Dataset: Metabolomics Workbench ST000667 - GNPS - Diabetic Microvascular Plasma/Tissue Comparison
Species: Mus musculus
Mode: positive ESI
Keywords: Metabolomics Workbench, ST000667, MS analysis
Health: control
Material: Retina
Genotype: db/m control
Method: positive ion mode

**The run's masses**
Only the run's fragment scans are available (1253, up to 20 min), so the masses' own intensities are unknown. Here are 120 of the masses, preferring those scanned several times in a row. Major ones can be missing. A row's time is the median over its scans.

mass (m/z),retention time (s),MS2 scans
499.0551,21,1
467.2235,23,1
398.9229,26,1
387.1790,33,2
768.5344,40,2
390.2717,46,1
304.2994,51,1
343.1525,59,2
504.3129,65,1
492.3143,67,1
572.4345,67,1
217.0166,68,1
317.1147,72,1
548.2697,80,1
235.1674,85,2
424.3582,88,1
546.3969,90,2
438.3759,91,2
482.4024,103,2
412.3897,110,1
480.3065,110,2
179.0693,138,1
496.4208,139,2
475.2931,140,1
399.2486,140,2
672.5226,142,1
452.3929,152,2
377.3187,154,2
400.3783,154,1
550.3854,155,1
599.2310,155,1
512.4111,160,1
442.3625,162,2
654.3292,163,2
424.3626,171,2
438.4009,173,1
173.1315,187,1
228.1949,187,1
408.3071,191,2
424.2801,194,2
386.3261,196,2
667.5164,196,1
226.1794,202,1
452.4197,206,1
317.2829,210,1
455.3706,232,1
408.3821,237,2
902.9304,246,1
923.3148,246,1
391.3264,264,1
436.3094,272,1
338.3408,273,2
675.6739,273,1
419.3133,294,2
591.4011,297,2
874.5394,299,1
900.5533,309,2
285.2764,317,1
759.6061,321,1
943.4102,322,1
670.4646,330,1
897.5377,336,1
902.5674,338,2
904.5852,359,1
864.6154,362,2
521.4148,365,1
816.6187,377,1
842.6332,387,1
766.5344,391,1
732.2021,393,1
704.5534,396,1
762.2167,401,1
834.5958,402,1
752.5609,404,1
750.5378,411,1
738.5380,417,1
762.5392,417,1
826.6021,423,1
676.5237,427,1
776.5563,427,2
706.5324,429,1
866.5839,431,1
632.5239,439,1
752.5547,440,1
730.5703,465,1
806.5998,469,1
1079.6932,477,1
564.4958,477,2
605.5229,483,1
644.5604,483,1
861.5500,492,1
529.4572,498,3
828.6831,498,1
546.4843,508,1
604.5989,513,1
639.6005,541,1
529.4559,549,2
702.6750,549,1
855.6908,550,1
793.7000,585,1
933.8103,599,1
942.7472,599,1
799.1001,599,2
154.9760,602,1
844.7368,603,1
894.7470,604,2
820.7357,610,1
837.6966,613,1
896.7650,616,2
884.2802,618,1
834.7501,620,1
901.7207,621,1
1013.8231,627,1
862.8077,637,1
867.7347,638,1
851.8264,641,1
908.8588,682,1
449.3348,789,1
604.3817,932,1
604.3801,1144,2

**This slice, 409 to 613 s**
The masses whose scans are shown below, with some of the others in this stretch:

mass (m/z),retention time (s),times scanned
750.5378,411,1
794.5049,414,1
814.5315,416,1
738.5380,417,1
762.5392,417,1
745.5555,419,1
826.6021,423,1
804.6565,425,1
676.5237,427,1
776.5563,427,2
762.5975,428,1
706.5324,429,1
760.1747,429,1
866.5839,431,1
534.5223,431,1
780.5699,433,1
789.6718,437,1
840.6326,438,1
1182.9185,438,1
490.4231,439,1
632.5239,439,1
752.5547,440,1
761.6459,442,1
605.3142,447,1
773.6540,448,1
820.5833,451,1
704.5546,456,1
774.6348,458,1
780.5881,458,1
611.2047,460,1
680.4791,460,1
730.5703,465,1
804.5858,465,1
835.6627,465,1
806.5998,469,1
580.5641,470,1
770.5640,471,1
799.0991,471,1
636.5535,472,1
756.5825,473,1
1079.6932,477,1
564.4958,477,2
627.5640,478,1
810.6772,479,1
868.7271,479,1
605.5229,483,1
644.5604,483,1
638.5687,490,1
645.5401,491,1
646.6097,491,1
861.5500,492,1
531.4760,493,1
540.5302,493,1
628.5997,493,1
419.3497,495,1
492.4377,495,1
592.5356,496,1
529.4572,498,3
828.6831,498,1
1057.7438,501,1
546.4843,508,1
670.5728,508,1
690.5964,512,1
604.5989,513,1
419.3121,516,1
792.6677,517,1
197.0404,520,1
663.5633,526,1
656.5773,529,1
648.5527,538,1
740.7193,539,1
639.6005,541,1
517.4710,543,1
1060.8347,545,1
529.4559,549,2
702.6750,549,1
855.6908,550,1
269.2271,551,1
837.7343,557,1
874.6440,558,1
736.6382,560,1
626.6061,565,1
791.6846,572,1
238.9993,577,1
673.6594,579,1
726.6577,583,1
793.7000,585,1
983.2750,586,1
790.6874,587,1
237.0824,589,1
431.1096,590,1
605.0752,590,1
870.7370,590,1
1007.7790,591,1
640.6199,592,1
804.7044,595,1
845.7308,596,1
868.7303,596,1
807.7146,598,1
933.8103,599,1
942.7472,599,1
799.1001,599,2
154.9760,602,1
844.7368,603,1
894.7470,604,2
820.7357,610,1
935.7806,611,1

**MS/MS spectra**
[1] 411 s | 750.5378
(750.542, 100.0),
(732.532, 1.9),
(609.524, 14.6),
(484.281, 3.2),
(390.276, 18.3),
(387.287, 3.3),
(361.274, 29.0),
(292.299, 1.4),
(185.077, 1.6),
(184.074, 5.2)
The ion is C43H77NO7P+. Likely class: Glycerophospholipids.
Fragment ions:
- 184.074 C5H15NO4P+
- 292.299 C20H38N+
- 361.274 C23H37O3+
- 387.287 C25H39O3+
- 390.276 C20H41NO4P+
- 484.281 C25H43NO6P+
- 609.524 C41H69O3+ loss of C2H8NO4P
- 732.532 C43H75NO6P+ loss of H2O
- 750.542 C43H77NO7P+ (precursor)

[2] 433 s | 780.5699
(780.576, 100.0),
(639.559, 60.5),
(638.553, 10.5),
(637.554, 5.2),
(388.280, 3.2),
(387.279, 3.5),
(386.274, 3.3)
Ion formula probably C41H83NO10P+. Likely class: Glycerophospholipids.
Fragment ions:
- 637.554 C36H78O6P+ loss of C5H5NO4
- 639.559 C39H75O6+ loss of C2H8NO4P
- 780.576 C41H83NO10P+ (precursor)

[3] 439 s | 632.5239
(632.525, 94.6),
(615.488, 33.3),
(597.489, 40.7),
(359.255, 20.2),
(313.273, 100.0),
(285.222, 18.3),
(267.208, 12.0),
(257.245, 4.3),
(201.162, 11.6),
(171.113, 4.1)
The ion is C39H70NO5+. Likely class: Glycerolipids.
Fragment ions:
- 285.222 C20H29O+
- 313.273 C19H37O3+
- 597.489 C39H65O4+ loss of H2O + NH3
- 632.525 C39H70NO5+ (precursor)

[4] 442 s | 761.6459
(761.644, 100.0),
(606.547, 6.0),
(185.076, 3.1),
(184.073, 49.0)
Lipid: SM 38:0;O2 (C43H89N2O6P, [M+H]+).
Fragment ions:
- 184.073 C5H15NO4P+
- 761.644 C43H90N2O6P+ (precursor)

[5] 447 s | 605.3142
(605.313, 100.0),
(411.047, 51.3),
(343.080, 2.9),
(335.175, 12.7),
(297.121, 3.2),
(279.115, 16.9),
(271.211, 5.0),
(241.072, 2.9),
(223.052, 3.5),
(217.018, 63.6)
[M+H]+ of C33H50O6P2; a weak lead is Bis (2,4-di-tert-butylphenyl) pentaerythritol diphosphite, CC(C)(C)c1ccc(OP2OCC3(CO2)COP(Oc2ccc(C(C)(C)C)cc2C(C)(C)C)OC3)c(C(C)(C)C)c1 or something close to it. Likely class: Benzene and substituted derivatives.
Ranked candidates for C33H50O6P2 [M+H]+:
- Bis (2,4-di-tert-butylphenyl) pentaerythritol diphosphite, CC(C)(C)c1ccc(OP2OCC3(CO2)COP(Oc2ccc(C(C)(C)C)cc2C(C)(C)C)OC3)c(C(C)(C)C)c1: 0.46
- CC(C)Cc1ccc(OP2OCC3(COP(Oc4ccc(C(C)(C)C)cc4CC(C)C)OC3)CO2)c(C(C)(C)C)c1: 0.08
- something else: 0.46
Fragment ions:
- 217.018 C8H11O3P2+
- 223.052 C11H12O3P+
- 279.115 C15H20O3P+
- 605.313 C33H51O6P2+ (precursor)

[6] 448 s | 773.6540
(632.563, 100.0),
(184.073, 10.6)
[M+H]+ of SM 39:1;O2, C44H89N2O6P.
Fragment ions:
- 184.073 C5H15NO4P+

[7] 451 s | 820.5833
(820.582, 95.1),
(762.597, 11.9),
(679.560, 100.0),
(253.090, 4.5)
Level 3: PE 42:6 | C47H82NO8P | [M+H]+.

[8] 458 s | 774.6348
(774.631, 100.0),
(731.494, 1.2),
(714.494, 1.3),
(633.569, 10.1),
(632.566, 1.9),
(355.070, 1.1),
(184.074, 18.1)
Level 3: PC O-36:1 | C44H88NO7P | [M+H]+.
Fragment ions:
- 184.074 C5H15NO4P+
- 774.631 C44H89NO7P+ (precursor)

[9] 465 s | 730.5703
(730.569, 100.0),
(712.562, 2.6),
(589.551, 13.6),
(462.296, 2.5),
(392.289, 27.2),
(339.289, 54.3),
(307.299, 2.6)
The ion is C41H81NO7P+. Likely class: Glycerophospholipids.
Fragment ions:
- 307.299 C21H39O+
- 339.289 C21H39O3+
- 462.296 C23H45NO6P+
- 712.562 C41H79NO6P+ loss of H2O
- 730.569 C41H81NO7P+ (precursor)

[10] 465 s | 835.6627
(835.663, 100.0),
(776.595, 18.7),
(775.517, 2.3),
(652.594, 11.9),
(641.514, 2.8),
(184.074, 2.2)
[M+Na]+ of SM 42:2;O2, C47H93N2O6P.
Fragment ions:
- 776.595 C44H84NNaO6P+ loss of C3H9N
- 835.663 C47H93N2NaO6P+ (precursor)

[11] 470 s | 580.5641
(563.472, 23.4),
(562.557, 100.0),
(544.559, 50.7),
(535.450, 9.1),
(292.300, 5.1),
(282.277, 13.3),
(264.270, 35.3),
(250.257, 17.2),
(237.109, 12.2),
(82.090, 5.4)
[M+H]+ of Cer 18:1;O2/19:0, C37H73NO3 (rule-based lipid annotation).
Fragment ions:
- 264.270 C18H34N+
- 292.300 C20H38N+
- 562.557 C37H72NO2+ loss of H2O

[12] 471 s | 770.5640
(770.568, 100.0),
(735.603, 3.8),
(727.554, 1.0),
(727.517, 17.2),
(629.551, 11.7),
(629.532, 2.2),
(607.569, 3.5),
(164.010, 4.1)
Level 3: PE 38:3 | C43H80NO8P | [M+H]+. Only the total of carbons and double bonds is known.
Fragment ions:
- 164.010 C4H7NO4P+
- 629.551 C41H73O4+ loss of C2H8NO4P
- 727.517 C40H74NO8P+•
- 770.568 C43H81NO8P+ (precursor)

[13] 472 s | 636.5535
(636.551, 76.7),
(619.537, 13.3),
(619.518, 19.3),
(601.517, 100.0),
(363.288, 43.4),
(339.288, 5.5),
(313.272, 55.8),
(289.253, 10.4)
[M+NH4]+ of DG 16:0_20:3, C39H70O5 (rule-based lipid annotation).
Fragment ions:
- 289.253 C20H33O+
- 313.272 C19H37O3+
- 339.288 C21H39O3+
- 363.288 C23H39O3+
- 601.517 C39H69O4+ loss of H2O + NH3
- 636.551 C39H74NO5+ (precursor)

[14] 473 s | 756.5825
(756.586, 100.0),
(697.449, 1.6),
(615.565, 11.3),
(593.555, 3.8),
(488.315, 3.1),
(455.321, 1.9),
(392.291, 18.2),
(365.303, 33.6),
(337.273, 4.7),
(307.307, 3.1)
[M+H]+ of PE O-38:3, C43H82NO7P.
Fragment ions:
- 337.273 C21H37O3+
- 365.303 C23H41O3+
- 392.291 C20H43NO4P+
- 488.315 C25H47NO6P+
- 593.555 C41H71NO+•
- 756.586 C43H83NO7P+ (precursor)

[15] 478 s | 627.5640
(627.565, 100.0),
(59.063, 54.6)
The ion is C37H75N2O5+. This ion alone may not settle the call.

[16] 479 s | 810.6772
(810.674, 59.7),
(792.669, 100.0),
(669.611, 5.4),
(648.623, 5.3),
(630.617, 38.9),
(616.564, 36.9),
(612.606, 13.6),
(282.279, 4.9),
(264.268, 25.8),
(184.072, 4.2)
Tentative: HexCer 18:1;O2/24:1 (C48H91NO8, [M+H]+). Compound class: hexosylceramide.
Fragment ions:
- 264.268 C18H34N+
- 282.279 C18H36NO+
- 612.606 C42H78NO+ loss of C6H14O7
- 630.617 C42H80NO2+ loss of C6H12O6
- 792.669 C48H90NO7+ loss of H2O
- 810.674 C48H92NO8+ (precursor)

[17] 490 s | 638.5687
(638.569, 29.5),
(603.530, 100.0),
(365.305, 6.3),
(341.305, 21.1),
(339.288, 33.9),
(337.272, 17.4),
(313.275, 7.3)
[M+NH4]+ of DG 36:2, C39H72O5 (rule-based lipid annotation).
Fragment ions:
- 313.275 C19H37O3+
- 337.272 C21H37O3+
- 339.288 C21H39O3+
- 341.305 C21H41O3+
- 365.305 C23H41O3+
- 638.569 C39H76NO5+ (precursor)

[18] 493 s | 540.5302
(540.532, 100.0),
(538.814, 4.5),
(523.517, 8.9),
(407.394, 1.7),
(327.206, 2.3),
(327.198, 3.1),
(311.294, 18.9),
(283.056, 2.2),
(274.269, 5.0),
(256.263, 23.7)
Ion formula probably C34H70NO3+.
Fragment ions:
- 256.263 C16H34NO+
- 311.294 C20H39O2+
- 540.532 C34H70NO3+ (precursor)

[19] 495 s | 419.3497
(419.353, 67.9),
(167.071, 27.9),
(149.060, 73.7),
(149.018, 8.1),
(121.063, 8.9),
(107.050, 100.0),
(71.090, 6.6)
Likely formula C27H46O3 ([M+H]+, ion C27H47O3+). Likely class: Fatty Acyls.
Ranked candidates for C27H46O3 [M+H]+:
- octadecyl 3-(4-hydroxyphenyl)propanoate, CCCCCCCCCCCCCCCCCCOC(=O)CCc1ccc(O)cc1: 0.29
- something else: 0.71
Fragment ions:
- 107.050 C7H7O+
- 149.060 C9H9O2+
- 167.071 C9H11O3+
- 419.353 C27H47O3+ (precursor)

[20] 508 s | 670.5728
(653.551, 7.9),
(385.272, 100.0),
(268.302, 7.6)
Likely formula C43H72O4 ([M+NH4]+, ion C43H76NO4+). Likely class: Glycerolipids.
Fragment ions:
- 385.272 C25H37O3+
- 653.551 C43H73O4+ loss of NH3

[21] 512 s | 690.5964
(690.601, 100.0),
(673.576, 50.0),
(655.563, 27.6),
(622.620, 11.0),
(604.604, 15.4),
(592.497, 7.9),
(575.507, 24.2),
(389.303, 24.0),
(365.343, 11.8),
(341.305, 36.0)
The ion is C43H80NO5+. Likely class: Glycerolipids.
Fragment ions:
- 341.305 C21H41O3+
- 365.343 C24H45O2+
- 389.303 C25H41O3+
- 592.497 C36H66NO5+ loss of C7H14
- 604.604 C40H78NO2+ loss of C3H2O3
- 655.563 C43H75O4+ loss of H2O + NH3
- 673.576 C43H77O5+ loss of NH3
- 690.601 C43H80NO5+ (precursor)

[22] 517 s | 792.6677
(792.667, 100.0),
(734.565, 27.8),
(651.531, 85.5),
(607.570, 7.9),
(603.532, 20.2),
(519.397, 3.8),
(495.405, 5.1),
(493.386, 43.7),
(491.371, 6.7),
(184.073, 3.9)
Ion formula probably C48H90NO7+.

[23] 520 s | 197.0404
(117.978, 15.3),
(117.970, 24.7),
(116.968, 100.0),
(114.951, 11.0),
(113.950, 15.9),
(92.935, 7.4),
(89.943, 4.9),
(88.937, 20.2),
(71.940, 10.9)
Likely inorganic or metal-containing ion.

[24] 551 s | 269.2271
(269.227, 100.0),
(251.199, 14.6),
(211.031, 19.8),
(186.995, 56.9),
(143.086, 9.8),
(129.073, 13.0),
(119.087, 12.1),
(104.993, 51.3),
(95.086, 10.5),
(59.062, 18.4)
Small ions: 143.086 C11H11+, 95.086 C7H11+.

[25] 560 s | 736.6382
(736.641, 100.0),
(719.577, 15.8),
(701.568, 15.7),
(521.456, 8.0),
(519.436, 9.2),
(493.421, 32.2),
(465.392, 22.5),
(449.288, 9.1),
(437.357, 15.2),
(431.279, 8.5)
Level 3: TG 42:2 | C45H82O6 | [M+NH4]+. Only the total of carbons and double bonds is known.
Fragment ions:
- 465.392 C29H53O4+
- 521.456 C33H61O4+
- 736.641 C45H86NO6+ (precursor)

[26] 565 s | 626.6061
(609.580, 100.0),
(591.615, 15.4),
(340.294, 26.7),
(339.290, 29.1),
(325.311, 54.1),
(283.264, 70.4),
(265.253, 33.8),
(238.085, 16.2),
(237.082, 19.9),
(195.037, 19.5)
Likely formula C39H76O4 ([M+NH4]+, ion C39H80NO4+).
Ranked candidates for C39H76O4 [M+NH4]+:
- 3-docosanoyloxyheptadecanoic acid, CCCCCCCCCCCCCCCCCCCCCC(=O)OC(CCCCCCCCCCCCCC)CC(=O)O: 0.15
- 3-tetracosanoyloxypentadecanoic acid, CCCCCCCCCCCCCCCCCCCCCCCC(=O)OC(CCCCCCCCCCCC)CC(=O)O: 0.15
- FAHFA 39:0, CCCCCCCCCCCCCCCCCCCCC(=O)OC(CCCCCCCCC)CCCCCCCC(=O)O: 0.09
- 2-octadecanoyloxypropyl octadecanoate, CCCCCCCCCCCCCCCCCC(=O)OCC(C)OC(=O)CCCCCCCCCCCCCCCCC: 0.06
- 5-oxo-5-tetratriacontan-16-yloxypentanoic acid, CCCCCCCCCCCCCCCCCCC(CCCCCCCCCCCCCCC)OC(=O)CCCC(=O)O: 0.04
- something else: 0.51
Fragment ions:
- 265.253 C18H33O+
- 283.264 C18H35O2+
- 325.311 C21H41O2+
- 339.290 C21H39O3+
- 609.580 C39H77O4+ loss of NH3

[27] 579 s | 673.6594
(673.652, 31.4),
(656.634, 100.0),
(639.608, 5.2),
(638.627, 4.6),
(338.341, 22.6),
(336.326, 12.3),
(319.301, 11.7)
Formula only (level 4): ion C44H85N2O2+; adduct uncertain.
Fragment ions:
- 319.301 C22H39O+
- 336.326 C22H42NO+
- 338.341 C22H44NO+
- 638.627 C44H80NO+ loss of H2O + NH3
- 656.634 C44H82NO2+ loss of NH3

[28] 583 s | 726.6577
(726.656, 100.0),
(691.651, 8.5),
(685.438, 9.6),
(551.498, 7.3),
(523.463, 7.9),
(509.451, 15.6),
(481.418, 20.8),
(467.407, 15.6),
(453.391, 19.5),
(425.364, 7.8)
The ion is best explained as C44H88NO6+.
Fragment ions:
- 425.364 C26H49O4+
- 453.391 C28H53O4+
- 467.407 C29H55O4+
- 726.656 C44H88NO6+ (precursor)

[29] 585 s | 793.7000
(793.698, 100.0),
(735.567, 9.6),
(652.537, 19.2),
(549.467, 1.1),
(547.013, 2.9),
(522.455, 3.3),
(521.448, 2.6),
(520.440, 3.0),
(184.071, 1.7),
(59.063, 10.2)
The ion is C48H93N2O6+. This ion alone may not settle the call.

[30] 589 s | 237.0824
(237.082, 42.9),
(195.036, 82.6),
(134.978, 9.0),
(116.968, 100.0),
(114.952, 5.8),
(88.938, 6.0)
Likely inorganic or metal-containing ion.

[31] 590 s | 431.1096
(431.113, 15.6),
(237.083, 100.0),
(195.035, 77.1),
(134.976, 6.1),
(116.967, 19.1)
Unassigned.

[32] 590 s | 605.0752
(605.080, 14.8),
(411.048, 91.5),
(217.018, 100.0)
Ranked ion formulas (unconfirmed): C26H21O17+ 0.57. Top candidate: [M+H]+ of C26H20O17.

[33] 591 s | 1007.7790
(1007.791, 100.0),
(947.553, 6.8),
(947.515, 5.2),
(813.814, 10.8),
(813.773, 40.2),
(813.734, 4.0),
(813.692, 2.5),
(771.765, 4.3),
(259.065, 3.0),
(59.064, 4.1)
Ion formula probably C65H103N2O6+. This ion alone may not settle the call.

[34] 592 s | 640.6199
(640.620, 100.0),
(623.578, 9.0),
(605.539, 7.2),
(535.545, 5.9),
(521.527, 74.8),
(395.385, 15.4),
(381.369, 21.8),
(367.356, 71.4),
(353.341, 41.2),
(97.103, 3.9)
Likely formula C40H78O4 ([M+NH4]+, ion C40H82NO4+).
Fragment ions:
- 353.341 C23H45O2+
- 367.356 C24H47O2+
- 521.527 C35H69O2+ loss of C5H13NO2
- 535.545 C36H71O2+ loss of C4H11NO2
- 640.620 C40H82NO4+ (precursor)

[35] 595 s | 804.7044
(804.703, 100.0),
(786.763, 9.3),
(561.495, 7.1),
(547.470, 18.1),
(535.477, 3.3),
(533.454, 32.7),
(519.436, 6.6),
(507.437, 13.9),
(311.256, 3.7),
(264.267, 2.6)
The ion is C50H94NO6+. Likely class: Glycerolipids.
Fragment ions:
- 264.267 C18H34N+
- 311.256 C19H35O3+
- 507.437 C32H59O4+
- 533.454 C34H61O4+
- 547.470 C35H63O4+
- 804.703 C50H94NO6+ (precursor)

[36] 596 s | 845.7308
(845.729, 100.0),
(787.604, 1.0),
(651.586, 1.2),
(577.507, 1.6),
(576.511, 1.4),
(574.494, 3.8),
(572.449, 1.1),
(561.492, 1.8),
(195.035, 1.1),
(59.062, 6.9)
The ion is C52H97N2O6+. This ion alone may not settle the call.

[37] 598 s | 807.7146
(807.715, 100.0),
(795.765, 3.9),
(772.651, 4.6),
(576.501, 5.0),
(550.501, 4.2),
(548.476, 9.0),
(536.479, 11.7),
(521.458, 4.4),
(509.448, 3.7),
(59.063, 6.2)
The ion is C49H95N2O6+. This ion alone may not settle the call.
Fragment ions:
- 521.458 C33H61O4+
- 576.501 C36H66NO4+
- 807.715 C49H95N2O6+ (precursor)

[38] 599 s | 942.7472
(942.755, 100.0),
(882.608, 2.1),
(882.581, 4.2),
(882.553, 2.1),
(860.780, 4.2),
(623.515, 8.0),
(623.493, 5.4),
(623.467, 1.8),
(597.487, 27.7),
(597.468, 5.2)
Ion formula probably C61H100NO6+.
Fragment ions:
- 597.468 C42H61O2+
- 597.487 C39H65O4+
- 623.467 C40H63O5+
- 623.493 C40H65NO4+•
- 623.515 C45H67O+
- 942.755 C61H100NO6+ (precursor)

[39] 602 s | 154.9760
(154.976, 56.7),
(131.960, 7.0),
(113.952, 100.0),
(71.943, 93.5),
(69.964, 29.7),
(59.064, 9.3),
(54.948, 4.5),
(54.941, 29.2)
Likely inorganic or metal-containing ion.

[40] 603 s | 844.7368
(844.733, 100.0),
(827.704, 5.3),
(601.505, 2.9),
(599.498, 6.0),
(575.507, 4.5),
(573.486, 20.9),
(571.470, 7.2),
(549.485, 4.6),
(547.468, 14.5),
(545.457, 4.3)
The ion is C53H98NO6+. Likely class: Glycerolipids.
Fragment ions:
- 545.457 C35H61O4+
- 549.485 C35H65O4+
- 571.470 C37H63O4+
- 573.486 C37H65O4+
- 601.505 C38H67NO4+•
- 844.733 C53H98NO6+ (precursor)

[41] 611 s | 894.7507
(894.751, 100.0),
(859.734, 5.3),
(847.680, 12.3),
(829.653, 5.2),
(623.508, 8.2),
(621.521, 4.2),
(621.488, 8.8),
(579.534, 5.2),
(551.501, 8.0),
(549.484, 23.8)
The ion is C57H100NO6+. Likely class: Glycerolipids.
Fragment ions:
- 549.484 C35H65O4+
- 551.501 C35H67O4+
- 579.534 C37H71O4+
- 621.488 C41H65O4+
- 621.521 C42H69O3+
- 623.508 C37H69NO6+•
- 894.751 C57H100NO6+ (precursor)

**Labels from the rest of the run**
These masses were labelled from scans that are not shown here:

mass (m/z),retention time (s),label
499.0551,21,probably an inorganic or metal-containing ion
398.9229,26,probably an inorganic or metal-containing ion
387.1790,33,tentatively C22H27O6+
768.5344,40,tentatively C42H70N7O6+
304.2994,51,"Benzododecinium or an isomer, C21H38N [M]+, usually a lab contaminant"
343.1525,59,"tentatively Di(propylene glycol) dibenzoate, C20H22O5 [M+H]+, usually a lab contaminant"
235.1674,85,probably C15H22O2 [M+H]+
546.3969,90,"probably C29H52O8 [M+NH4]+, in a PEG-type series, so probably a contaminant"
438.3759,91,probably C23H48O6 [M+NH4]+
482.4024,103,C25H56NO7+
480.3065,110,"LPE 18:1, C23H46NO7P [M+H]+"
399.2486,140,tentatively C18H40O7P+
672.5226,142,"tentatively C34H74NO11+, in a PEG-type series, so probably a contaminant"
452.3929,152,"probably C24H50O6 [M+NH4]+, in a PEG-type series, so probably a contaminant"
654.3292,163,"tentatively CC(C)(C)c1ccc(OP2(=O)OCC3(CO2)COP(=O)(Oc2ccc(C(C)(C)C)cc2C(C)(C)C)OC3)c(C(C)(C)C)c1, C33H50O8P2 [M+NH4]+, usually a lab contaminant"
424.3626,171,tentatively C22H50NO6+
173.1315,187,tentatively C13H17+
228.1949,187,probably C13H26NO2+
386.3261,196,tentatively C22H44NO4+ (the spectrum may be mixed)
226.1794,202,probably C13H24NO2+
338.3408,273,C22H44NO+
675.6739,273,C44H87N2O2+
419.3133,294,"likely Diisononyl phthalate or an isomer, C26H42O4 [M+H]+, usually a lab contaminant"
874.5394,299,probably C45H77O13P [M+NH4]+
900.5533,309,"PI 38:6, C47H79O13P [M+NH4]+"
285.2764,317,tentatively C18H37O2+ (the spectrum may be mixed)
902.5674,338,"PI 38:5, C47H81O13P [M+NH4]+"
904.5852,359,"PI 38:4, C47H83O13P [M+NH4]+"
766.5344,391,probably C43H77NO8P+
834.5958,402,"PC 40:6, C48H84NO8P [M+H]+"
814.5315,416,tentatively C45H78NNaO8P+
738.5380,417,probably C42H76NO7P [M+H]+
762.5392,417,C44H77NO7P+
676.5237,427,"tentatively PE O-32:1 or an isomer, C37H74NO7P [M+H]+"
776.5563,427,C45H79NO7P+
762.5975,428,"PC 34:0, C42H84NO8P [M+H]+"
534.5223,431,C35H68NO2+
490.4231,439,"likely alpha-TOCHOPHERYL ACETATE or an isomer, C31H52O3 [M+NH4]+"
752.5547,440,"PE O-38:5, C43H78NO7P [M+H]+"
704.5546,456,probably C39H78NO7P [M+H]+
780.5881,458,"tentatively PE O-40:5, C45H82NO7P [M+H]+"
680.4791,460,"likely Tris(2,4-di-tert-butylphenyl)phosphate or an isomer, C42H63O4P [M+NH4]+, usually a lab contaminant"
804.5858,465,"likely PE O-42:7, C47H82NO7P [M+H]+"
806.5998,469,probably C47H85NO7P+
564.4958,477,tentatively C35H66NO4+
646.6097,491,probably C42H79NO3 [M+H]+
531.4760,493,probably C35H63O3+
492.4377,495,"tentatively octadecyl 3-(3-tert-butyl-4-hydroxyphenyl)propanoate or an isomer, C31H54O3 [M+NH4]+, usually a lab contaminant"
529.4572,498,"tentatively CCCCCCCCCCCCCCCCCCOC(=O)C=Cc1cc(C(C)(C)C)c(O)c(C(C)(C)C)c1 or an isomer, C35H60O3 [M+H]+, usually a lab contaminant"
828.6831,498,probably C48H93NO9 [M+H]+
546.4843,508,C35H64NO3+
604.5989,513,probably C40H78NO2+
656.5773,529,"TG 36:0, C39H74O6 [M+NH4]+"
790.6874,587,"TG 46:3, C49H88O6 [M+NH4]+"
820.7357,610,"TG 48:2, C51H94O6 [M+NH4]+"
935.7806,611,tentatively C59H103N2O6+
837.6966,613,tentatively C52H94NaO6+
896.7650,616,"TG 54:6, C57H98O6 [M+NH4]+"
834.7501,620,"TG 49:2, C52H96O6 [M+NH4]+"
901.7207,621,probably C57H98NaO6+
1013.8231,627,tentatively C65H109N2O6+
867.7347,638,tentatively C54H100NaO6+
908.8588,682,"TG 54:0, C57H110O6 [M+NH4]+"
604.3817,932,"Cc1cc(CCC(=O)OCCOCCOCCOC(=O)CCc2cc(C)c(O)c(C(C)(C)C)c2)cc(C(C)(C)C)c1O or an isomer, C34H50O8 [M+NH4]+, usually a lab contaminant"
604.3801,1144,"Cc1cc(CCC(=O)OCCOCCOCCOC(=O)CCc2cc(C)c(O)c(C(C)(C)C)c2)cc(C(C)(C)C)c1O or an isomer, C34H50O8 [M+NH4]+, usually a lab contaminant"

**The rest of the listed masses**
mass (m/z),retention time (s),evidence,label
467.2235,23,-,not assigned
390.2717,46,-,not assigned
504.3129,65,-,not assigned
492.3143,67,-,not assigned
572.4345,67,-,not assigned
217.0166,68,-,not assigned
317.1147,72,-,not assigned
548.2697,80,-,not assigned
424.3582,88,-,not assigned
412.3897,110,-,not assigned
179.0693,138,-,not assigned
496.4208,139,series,"likely a PEG-type polymer or detergent, one of a series 44.026 Da apart in neutral mass"
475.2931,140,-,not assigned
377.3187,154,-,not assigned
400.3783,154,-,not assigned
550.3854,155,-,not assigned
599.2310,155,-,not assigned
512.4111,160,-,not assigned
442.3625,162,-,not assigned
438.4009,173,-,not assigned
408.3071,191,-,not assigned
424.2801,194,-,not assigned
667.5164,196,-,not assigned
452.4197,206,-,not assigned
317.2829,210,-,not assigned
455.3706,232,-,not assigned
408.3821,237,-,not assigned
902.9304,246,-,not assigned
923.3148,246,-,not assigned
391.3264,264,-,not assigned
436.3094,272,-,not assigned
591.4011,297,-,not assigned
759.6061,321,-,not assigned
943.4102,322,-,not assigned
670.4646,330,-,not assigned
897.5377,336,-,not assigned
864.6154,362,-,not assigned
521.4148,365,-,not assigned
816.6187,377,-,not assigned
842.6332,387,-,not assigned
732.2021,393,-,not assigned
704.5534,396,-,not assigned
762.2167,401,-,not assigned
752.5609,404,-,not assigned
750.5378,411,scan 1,C43H77NO7P+
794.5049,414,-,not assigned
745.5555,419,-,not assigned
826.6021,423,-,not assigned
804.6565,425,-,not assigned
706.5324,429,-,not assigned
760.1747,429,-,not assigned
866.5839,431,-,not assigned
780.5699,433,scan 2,tentatively C41H83NO10P+
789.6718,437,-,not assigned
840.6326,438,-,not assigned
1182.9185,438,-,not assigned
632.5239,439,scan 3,C39H70NO5+
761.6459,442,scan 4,"SM 38:0;O2, C43H89N2O6P [M+H]+"
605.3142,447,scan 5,"tentatively Bis (2,4-di-tert-butylphenyl) pentaerythritol diphosphite or an isomer, C33H50O6P2 [M+H]+, usually a lab contaminant"
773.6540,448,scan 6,"SM 39:1;O2, C44H89N2O6P [M+H]+"
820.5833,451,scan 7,"PE 42:6, C47H82NO8P [M+H]+"
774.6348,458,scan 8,"PC O-36:1, C44H88NO7P [M+H]+"
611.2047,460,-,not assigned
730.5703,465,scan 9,C41H81NO7P+
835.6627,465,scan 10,"SM 42:2;O2, C47H93N2O6P [M+Na]+"
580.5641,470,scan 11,"Cer 18:1;O2/19:0, C37H73NO3 [M+H]+"
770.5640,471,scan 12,"PE 38:3, C43H80NO8P [M+H]+"
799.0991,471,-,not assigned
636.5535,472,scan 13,"DG 16:0_20:3, C39H70O5 [M+NH4]+"
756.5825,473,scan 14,"PE O-38:3, C43H82NO7P [M+H]+"
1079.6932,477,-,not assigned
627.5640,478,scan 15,probably C37H75N2O5+
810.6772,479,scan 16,"tentatively HexCer 18:1;O2/24:1 or an isomer, C48H91NO8 [M+H]+"
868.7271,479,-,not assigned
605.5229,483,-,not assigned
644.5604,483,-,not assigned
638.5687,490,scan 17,"DG 36:2, C39H72O5 [M+NH4]+"
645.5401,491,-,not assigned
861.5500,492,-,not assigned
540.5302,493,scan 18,tentatively C34H70NO3+
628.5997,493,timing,probably [M+H-H2O]+ of the molecule that gives 646.6097 (C42H79NO3)
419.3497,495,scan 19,probably C27H46O3 [M+H]+
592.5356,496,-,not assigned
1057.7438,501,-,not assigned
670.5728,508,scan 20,probably C43H72O4 [M+NH4]+
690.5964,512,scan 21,C43H80NO5+
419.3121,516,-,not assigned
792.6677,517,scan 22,tentatively C48H90NO7+
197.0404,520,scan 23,probably an inorganic or metal-containing ion
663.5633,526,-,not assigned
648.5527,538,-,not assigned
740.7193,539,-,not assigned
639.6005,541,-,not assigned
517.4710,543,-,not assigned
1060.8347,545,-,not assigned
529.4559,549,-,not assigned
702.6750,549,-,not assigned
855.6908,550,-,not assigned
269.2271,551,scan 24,not assigned
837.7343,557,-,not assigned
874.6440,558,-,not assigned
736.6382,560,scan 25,"TG 42:2, C45H82O6 [M+NH4]+"
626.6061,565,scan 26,probably C39H76O4 [M+NH4]+
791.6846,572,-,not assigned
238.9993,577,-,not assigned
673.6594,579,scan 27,C44H85N2O2+
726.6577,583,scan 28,C44H88NO6+
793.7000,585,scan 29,probably C48H93N2O6+
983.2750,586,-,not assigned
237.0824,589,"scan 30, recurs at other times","probably an inorganic or metal-containing ion (perhaps background, or a peak's tail)"
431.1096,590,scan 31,not assigned
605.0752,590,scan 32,not assigned
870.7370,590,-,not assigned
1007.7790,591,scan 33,tentatively C65H103N2O6+
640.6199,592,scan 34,probably C40H78O4 [M+NH4]+
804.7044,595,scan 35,C50H94NO6+
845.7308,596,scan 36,probably C52H97N2O6+
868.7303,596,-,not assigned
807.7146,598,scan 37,probably C49H95N2O6+
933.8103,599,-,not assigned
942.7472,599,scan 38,tentatively C61H100NO6+
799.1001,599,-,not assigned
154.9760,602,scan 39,probably an inorganic or metal-containing ion
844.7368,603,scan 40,C53H98NO6+
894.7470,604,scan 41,C57H100NO6+
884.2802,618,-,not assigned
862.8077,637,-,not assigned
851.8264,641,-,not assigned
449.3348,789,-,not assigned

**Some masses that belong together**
- At 491 s, 2 masses probably come from one molecule, C42H79NO3: 646.6097 [M+H]+ and 628.5997 [M+H-H2O]+.